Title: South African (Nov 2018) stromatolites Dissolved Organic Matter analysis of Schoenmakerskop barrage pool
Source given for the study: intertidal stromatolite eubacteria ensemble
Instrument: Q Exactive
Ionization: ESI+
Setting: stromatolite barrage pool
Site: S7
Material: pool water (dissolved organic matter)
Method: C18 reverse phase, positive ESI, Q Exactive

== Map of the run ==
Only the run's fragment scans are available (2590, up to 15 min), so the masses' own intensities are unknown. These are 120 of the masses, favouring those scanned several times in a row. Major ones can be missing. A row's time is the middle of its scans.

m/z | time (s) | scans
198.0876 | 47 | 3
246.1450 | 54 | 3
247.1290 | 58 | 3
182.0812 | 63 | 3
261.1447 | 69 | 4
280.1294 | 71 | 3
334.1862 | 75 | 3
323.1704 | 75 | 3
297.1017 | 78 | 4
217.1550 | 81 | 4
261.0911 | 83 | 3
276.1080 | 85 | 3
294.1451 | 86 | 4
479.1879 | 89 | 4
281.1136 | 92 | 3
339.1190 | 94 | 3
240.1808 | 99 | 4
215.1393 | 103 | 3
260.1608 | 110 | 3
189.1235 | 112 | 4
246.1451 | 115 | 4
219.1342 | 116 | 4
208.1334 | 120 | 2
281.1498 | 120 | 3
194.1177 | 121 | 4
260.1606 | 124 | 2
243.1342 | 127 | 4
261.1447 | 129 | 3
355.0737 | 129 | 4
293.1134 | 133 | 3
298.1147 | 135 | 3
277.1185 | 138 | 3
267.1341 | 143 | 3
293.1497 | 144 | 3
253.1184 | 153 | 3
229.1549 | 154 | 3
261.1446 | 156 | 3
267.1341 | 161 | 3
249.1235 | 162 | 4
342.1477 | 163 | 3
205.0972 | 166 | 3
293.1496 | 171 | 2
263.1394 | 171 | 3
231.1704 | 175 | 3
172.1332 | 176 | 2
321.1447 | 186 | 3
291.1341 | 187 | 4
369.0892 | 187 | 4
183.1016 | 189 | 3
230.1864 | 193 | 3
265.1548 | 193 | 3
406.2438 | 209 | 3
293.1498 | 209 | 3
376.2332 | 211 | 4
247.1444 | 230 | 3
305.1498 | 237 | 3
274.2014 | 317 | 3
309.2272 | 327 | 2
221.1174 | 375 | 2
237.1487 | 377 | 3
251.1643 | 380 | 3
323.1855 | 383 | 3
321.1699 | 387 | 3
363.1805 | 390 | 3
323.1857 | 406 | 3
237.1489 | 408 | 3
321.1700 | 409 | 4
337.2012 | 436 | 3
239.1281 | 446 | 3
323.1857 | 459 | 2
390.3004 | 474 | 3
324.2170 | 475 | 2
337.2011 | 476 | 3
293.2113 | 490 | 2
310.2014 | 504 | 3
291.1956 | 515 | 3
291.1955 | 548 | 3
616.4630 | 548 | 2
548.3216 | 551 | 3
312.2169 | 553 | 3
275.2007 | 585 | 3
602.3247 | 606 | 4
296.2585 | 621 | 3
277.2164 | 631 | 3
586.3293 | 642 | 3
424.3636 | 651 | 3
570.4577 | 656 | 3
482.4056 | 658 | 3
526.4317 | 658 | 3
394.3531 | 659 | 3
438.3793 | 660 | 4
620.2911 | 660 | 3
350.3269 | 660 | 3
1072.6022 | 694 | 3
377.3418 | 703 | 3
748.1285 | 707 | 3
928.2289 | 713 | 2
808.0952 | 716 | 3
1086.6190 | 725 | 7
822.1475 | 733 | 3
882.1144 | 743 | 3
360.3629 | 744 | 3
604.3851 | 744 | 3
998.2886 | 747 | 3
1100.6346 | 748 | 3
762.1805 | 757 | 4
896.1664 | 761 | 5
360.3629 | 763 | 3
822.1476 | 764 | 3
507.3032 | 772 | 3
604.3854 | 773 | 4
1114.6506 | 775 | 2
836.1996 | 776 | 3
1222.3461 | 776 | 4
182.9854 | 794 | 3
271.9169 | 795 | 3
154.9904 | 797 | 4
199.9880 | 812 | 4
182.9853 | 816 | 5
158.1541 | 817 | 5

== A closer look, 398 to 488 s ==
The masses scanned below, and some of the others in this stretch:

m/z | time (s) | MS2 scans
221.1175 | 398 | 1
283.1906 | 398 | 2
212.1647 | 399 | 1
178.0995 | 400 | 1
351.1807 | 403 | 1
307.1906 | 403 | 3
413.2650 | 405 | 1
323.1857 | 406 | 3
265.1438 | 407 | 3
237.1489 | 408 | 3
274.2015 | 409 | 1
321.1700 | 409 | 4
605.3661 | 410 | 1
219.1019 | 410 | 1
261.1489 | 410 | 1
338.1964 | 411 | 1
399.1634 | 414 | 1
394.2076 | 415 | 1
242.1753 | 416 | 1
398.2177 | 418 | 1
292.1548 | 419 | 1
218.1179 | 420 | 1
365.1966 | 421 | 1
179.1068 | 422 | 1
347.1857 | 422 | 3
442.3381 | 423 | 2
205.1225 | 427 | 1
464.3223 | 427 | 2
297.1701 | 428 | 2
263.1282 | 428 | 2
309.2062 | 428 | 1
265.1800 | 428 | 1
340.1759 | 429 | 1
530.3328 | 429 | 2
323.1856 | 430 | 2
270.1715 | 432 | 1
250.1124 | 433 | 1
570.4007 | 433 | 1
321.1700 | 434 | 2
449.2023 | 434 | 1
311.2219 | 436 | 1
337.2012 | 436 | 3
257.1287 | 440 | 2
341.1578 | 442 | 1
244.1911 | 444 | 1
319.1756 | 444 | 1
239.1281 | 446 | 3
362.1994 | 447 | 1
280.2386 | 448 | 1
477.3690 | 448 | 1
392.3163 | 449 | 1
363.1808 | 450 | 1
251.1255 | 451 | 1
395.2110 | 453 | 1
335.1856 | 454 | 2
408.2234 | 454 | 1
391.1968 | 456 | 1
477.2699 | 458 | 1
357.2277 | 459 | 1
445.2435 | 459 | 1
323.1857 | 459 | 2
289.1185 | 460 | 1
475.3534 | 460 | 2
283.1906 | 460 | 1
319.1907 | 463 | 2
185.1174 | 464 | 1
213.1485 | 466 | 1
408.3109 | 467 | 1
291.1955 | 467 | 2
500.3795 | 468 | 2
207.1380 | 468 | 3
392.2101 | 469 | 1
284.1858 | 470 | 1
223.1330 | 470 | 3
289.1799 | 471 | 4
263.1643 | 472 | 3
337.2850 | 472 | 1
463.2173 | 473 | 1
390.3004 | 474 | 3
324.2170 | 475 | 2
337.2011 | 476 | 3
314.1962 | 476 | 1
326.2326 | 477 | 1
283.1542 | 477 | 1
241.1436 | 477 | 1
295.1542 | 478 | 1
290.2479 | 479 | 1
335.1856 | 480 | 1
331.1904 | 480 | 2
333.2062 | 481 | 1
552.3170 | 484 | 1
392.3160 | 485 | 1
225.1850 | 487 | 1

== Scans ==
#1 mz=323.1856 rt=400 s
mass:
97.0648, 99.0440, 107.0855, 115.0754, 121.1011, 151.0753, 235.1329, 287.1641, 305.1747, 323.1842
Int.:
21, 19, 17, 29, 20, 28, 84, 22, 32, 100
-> Composition C18H27O5+; not identified further. (p = 0.99)

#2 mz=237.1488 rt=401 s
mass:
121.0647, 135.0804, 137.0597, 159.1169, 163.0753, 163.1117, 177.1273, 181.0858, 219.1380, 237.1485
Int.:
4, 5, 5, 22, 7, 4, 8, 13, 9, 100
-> C14H21O3+; most likely C14H20O3 as [M+H]+. No structure assigned. (p = 0.90)

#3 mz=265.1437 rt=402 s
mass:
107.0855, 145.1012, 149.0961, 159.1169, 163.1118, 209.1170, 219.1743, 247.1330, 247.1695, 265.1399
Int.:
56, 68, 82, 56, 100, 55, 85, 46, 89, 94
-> Composition C15H21O4+; not identified further. (p = 1.00)

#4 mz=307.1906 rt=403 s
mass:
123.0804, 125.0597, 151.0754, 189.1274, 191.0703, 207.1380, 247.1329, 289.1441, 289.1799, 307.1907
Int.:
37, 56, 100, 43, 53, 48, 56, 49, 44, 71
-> Composition C18H27O4+; not identified further. (p = 0.99)

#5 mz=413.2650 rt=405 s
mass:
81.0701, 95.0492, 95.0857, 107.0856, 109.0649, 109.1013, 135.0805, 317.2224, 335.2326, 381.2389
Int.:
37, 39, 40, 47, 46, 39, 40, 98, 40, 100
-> Mass differences fit CH4O to 381.2389. Small ions: 135.0805 C9H11O+, 109.1013 C8H13+, 109.0649 C7H9O+, 107.0856 C8H11+, 95.0857 C7H11+. Candidate ion formulas, none certain: C21H37N2O6+, score 0.71. If right, neutral C21H36N2O6, [M+H]+. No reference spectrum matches.

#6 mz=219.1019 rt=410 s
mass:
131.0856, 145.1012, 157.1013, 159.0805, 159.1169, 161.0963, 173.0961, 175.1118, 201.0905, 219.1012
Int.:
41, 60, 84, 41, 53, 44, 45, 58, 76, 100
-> Mass differences fit H2O to 201.0905, CO2 to 175.1118, CH2O2 to 173.0961, C2H2O3 to 145.1012. Small ions: 159.1169 C12H15+, 157.1013 C12H13+, 145.1012 C11H13+, 131.0856 C10H11+. No formula scored well. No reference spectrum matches.

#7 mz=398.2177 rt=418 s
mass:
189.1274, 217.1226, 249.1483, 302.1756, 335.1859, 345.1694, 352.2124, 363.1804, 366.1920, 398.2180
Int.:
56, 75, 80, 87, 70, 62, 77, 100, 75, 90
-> Composition C20H32NO7+; not identified further. (p = 0.99)

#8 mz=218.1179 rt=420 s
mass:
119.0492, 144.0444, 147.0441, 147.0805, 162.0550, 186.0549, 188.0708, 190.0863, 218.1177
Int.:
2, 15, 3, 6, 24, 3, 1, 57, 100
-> C13H16NO2+; most likely C13H15NO2 as [M+H]+. No structure assigned. (p = 0.89).
Structure candidates for C13H15NO2 [M+H]+, most likely first:
  2,4-diethoxyquinoline, CCOc1cc(OCC)c2ccccc2n1, p=0.22
  none of these, p=0.78

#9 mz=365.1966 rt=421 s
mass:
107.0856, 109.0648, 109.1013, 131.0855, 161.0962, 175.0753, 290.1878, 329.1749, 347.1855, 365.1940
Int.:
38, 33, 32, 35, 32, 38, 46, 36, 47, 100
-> Composition C20H29O6+; not identified further. (p = 1.00)

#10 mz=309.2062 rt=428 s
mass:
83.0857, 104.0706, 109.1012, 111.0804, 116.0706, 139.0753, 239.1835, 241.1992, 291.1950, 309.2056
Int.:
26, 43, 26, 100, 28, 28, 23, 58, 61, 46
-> Composition C18H29O4+; not identified further. (p = 0.95)

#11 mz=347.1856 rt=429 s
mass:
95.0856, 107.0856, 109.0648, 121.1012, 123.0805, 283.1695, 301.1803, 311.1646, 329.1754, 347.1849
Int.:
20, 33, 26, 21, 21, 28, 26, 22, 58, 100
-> Composition C20H27O5+; not identified further. (p = 1.00)

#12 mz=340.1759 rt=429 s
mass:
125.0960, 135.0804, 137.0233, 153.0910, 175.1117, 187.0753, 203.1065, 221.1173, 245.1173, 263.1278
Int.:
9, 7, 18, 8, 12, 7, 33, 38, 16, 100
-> C17H26NO6+; most likely C17H22O6 as [M+NH4]+. No structure assigned. (p = 0.99)

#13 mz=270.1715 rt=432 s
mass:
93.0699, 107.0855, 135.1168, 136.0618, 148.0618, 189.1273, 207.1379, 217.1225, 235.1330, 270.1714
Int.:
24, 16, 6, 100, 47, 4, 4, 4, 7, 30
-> C15H20N5+; most likely C15H19N5 as [M+H]+. No structure assigned. (p = 0.94)

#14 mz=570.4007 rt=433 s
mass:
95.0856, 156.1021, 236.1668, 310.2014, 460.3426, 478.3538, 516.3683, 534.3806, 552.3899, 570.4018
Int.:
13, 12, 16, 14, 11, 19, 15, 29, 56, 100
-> C31H56NO8+; most likely C31H55NO8 as [M+H]+. No structure assigned. (p = 0.85)

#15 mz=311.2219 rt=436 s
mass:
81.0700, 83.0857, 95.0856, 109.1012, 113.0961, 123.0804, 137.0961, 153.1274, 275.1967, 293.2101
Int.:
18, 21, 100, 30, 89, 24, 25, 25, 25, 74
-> Composition C18H31O4+; not identified further. (p = 0.99)

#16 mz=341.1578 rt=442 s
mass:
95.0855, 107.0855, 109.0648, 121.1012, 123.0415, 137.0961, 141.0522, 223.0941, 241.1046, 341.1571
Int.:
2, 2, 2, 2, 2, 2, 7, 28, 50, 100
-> C15H26NaO7+; most likely C15H26O7 as [M+Na]+. No structure assigned. (p = 0.93)

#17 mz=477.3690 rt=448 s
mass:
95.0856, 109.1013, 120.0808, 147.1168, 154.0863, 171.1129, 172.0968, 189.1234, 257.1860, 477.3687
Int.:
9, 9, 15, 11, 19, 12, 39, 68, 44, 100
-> C28H49N2O4+; most likely C28H48N2O4 as [M+H]+. No structure assigned. (p = 0.84)

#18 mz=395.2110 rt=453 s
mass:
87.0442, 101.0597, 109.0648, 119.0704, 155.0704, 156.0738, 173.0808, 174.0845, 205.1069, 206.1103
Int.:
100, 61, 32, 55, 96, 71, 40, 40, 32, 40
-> Small ions: 173.0808 C8H13O4+, 155.0704 C8H11O3+, 119.0704 C5H11O3+, 101.0597 C5H9O2+, 87.0442 C4H7O2+. No formula scored well. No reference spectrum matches.

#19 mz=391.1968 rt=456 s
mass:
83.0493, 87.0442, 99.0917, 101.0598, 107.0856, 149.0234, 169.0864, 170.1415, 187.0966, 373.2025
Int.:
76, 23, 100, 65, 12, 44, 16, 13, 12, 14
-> Tentative composition C18H31O9+. Another ion of the same compound would help confirm this. (p = 0.84)

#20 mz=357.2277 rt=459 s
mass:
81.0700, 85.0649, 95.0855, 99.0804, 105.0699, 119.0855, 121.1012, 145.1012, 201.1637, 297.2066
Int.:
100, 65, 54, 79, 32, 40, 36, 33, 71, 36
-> Composition C19H33O6+; not identified further. (p = 0.94)

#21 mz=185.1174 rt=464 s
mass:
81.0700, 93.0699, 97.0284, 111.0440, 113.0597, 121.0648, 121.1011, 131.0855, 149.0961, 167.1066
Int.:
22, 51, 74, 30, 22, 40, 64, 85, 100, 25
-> C10H17O3+; most likely C10H16O3 as [M+H]+. No structure assigned. (p = 0.93)

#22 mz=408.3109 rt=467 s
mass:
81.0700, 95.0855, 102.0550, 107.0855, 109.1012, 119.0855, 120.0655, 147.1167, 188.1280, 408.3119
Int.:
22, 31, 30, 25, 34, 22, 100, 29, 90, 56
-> Composition C24H42NO4+; not identified further. (p = 1.00)

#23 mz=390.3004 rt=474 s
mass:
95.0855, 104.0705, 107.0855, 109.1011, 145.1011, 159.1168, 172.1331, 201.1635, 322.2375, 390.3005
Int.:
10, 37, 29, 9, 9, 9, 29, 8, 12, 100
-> C24H40NO3+; most likely C24H39NO3 as [M+H]+. No structure assigned. (p = 0.74)

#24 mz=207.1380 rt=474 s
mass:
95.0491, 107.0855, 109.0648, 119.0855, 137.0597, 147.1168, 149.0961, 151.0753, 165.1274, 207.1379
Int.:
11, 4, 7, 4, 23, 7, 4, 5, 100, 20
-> Composition C13H19O2+; not identified further. (p = 1.00)

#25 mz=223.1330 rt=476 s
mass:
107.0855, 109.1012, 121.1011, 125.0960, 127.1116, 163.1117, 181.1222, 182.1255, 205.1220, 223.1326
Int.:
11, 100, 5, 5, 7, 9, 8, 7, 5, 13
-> Composition C13H19O3+; not identified further. (p = 1.00)

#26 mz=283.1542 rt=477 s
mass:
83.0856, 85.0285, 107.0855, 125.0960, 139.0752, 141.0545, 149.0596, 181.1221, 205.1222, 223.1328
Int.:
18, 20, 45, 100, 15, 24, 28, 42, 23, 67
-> Composition C15H23O5+; not identified further. (p = 1.00)

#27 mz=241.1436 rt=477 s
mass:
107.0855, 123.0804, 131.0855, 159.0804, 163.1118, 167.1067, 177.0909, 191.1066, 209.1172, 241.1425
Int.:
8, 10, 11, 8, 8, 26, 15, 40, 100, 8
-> C13H21O4+; most likely C13H20O4 as [M+H]+. No structure assigned. (p = 0.98)

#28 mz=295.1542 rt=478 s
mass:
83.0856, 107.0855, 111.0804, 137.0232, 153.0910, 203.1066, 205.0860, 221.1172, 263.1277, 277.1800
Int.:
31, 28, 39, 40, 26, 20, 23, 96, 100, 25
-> C16H23O5+; most likely C16H22O5 as [M+H]+. No structure assigned. (p = 0.84)

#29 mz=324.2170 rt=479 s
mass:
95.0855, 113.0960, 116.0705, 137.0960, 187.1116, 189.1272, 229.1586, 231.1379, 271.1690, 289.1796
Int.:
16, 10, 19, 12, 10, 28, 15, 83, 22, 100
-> Composition C18H30NO4+; not identified further. (p = 1.00)

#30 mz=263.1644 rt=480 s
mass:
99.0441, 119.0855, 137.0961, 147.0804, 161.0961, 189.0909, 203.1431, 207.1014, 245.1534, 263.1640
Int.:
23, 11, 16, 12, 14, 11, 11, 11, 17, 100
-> Composition C16H23O3+; not identified further. (p = 1.00)

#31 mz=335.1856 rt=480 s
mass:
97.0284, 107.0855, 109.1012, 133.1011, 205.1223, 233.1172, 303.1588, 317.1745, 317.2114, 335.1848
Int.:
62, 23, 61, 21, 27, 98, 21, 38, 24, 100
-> Composition C19H27O5+; not identified further. (p = 1.00)

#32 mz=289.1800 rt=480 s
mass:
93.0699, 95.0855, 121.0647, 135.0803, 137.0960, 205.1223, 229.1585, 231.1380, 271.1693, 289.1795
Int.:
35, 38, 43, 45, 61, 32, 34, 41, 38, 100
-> Composition C18H25O3+; not identified further. (p = 1.00)

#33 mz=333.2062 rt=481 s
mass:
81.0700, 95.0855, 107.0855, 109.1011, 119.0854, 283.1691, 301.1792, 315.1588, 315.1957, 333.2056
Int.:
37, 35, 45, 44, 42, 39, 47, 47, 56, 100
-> Composition C20H29O4+; not identified further. (p = 1.00)

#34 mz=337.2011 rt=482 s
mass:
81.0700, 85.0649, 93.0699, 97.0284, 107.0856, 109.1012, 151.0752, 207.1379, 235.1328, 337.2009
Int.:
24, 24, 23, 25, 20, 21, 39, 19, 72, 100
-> Composition C19H29O5+; not identified further. (p = 1.00)

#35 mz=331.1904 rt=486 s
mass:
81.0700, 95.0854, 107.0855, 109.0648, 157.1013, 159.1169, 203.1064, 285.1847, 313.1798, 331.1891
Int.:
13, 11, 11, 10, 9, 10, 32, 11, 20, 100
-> Composition C20H27O4+; not identified further. (p = 0.99)

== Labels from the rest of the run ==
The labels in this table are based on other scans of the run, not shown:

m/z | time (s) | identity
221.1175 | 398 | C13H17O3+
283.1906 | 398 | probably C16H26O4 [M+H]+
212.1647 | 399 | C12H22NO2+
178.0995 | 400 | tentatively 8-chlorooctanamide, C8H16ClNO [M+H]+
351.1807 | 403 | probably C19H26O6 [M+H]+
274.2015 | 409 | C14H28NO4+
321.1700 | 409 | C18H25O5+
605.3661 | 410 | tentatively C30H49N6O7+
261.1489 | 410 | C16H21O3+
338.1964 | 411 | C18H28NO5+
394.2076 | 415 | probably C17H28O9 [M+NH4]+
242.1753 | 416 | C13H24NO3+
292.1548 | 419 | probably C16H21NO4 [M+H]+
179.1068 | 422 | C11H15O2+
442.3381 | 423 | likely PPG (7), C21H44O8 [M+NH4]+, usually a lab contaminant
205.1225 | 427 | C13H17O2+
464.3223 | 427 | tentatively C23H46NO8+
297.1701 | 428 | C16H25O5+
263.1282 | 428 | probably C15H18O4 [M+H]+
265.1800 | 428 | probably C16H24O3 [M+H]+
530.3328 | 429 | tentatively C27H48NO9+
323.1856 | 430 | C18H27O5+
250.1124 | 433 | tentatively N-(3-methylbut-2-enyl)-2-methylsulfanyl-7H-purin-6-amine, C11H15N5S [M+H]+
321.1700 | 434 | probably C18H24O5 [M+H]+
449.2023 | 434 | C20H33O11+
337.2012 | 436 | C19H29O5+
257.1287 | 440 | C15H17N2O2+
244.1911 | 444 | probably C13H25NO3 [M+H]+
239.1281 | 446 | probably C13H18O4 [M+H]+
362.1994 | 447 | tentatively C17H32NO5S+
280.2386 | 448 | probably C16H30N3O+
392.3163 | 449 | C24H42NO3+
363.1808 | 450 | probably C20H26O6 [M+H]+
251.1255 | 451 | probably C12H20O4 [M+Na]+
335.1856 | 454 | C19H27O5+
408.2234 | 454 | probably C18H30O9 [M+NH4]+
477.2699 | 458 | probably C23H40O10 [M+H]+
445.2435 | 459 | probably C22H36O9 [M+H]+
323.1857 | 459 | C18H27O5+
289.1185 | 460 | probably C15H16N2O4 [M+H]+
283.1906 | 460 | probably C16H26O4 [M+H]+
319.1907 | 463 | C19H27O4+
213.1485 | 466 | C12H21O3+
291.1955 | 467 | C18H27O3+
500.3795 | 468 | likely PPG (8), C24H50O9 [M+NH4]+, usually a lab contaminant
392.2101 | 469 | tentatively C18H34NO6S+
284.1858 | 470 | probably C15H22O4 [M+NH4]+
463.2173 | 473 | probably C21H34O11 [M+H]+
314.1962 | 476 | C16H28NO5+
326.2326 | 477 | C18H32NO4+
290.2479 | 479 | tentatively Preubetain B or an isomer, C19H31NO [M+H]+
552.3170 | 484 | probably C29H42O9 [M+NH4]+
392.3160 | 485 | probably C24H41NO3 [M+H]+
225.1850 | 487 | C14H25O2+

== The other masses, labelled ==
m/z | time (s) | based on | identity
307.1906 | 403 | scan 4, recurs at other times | C18H27O4+ (perhaps background, or a peak's tail)
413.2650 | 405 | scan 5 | no label
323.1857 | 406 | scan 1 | C18H27O5+
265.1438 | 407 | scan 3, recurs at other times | C15H21O4+ (perhaps background, or a peak's tail)
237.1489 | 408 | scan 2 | probably C14H20O3 [M+H]+
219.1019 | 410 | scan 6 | no label
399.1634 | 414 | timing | probably [M+Na]+ of the molecule that gives 394.2076 (C17H28O9)
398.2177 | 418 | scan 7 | C20H32NO7+
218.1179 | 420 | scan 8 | probably C13H15NO2 [M+H]+
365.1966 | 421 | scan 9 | C20H29O6+
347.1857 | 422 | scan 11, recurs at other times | C20H27O5+ (perhaps background, or a peak's tail)
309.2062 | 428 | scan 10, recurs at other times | C18H29O4+ (perhaps background, or a peak's tail)
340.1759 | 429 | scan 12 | probably C17H22O6 [M+NH4]+
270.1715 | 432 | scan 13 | probably C15H19N5 [M+H]+
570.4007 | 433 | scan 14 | probably C31H55NO8 [M+H]+
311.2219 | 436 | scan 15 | C18H31O4+
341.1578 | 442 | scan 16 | probably C15H26O7 [M+Na]+
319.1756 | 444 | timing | probably [M+H]+ of the molecule that gives 341.1578 (C15H26O7)
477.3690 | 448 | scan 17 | probably C28H48N2O4 [M+H]+
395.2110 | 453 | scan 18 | no label
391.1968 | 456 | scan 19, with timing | probably [M+H]+ of the molecule that gives 408.2234 (C18H30O9)
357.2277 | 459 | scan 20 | C19H33O6+
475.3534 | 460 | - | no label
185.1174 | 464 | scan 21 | probably C10H16O3 [M+H]+
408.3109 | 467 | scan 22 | C24H42NO4+
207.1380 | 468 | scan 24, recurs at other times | C13H19O2+ (perhaps background, or a peak's tail)
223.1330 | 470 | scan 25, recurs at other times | C13H19O3+ (perhaps background, or a peak's tail)
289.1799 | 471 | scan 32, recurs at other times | C18H25O3+ (perhaps background, or a peak's tail)
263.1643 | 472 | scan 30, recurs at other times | C16H23O3+ (perhaps background, or a peak's tail)
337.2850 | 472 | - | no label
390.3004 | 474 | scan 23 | probably C24H39NO3 [M+H]+
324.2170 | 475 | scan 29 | C18H30NO4+
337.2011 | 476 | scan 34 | C19H29O5+
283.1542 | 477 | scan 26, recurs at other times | C15H23O5+ (perhaps background, or a peak's tail)
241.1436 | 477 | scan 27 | probably C13H20O4 [M+H]+
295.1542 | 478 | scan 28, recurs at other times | probably C16H22O5 [M+H]+ (perhaps background, or a peak's tail)
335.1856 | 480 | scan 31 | C19H27O5+
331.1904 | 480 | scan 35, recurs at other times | C20H27O4+ (perhaps background, or a peak's tail)
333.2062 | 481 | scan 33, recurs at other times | C20H29O4+ (perhaps background, or a peak's tail)

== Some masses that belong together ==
- At 415 s, 2 masses probably come from one molecule, C17H28O9: 394.2076 [M+NH4]+ and 399.1634 [M+Na]+.
- At 442 s, 2 masses probably come from one molecule, C15H26O7: 341.1578 [M+Na]+ and 319.1756 [M+H]+.
- At 454 s, 2 masses probably come from one molecule, C18H30O9: 408.2234 [M+NH4]+ and 391.1968 [M+H]+.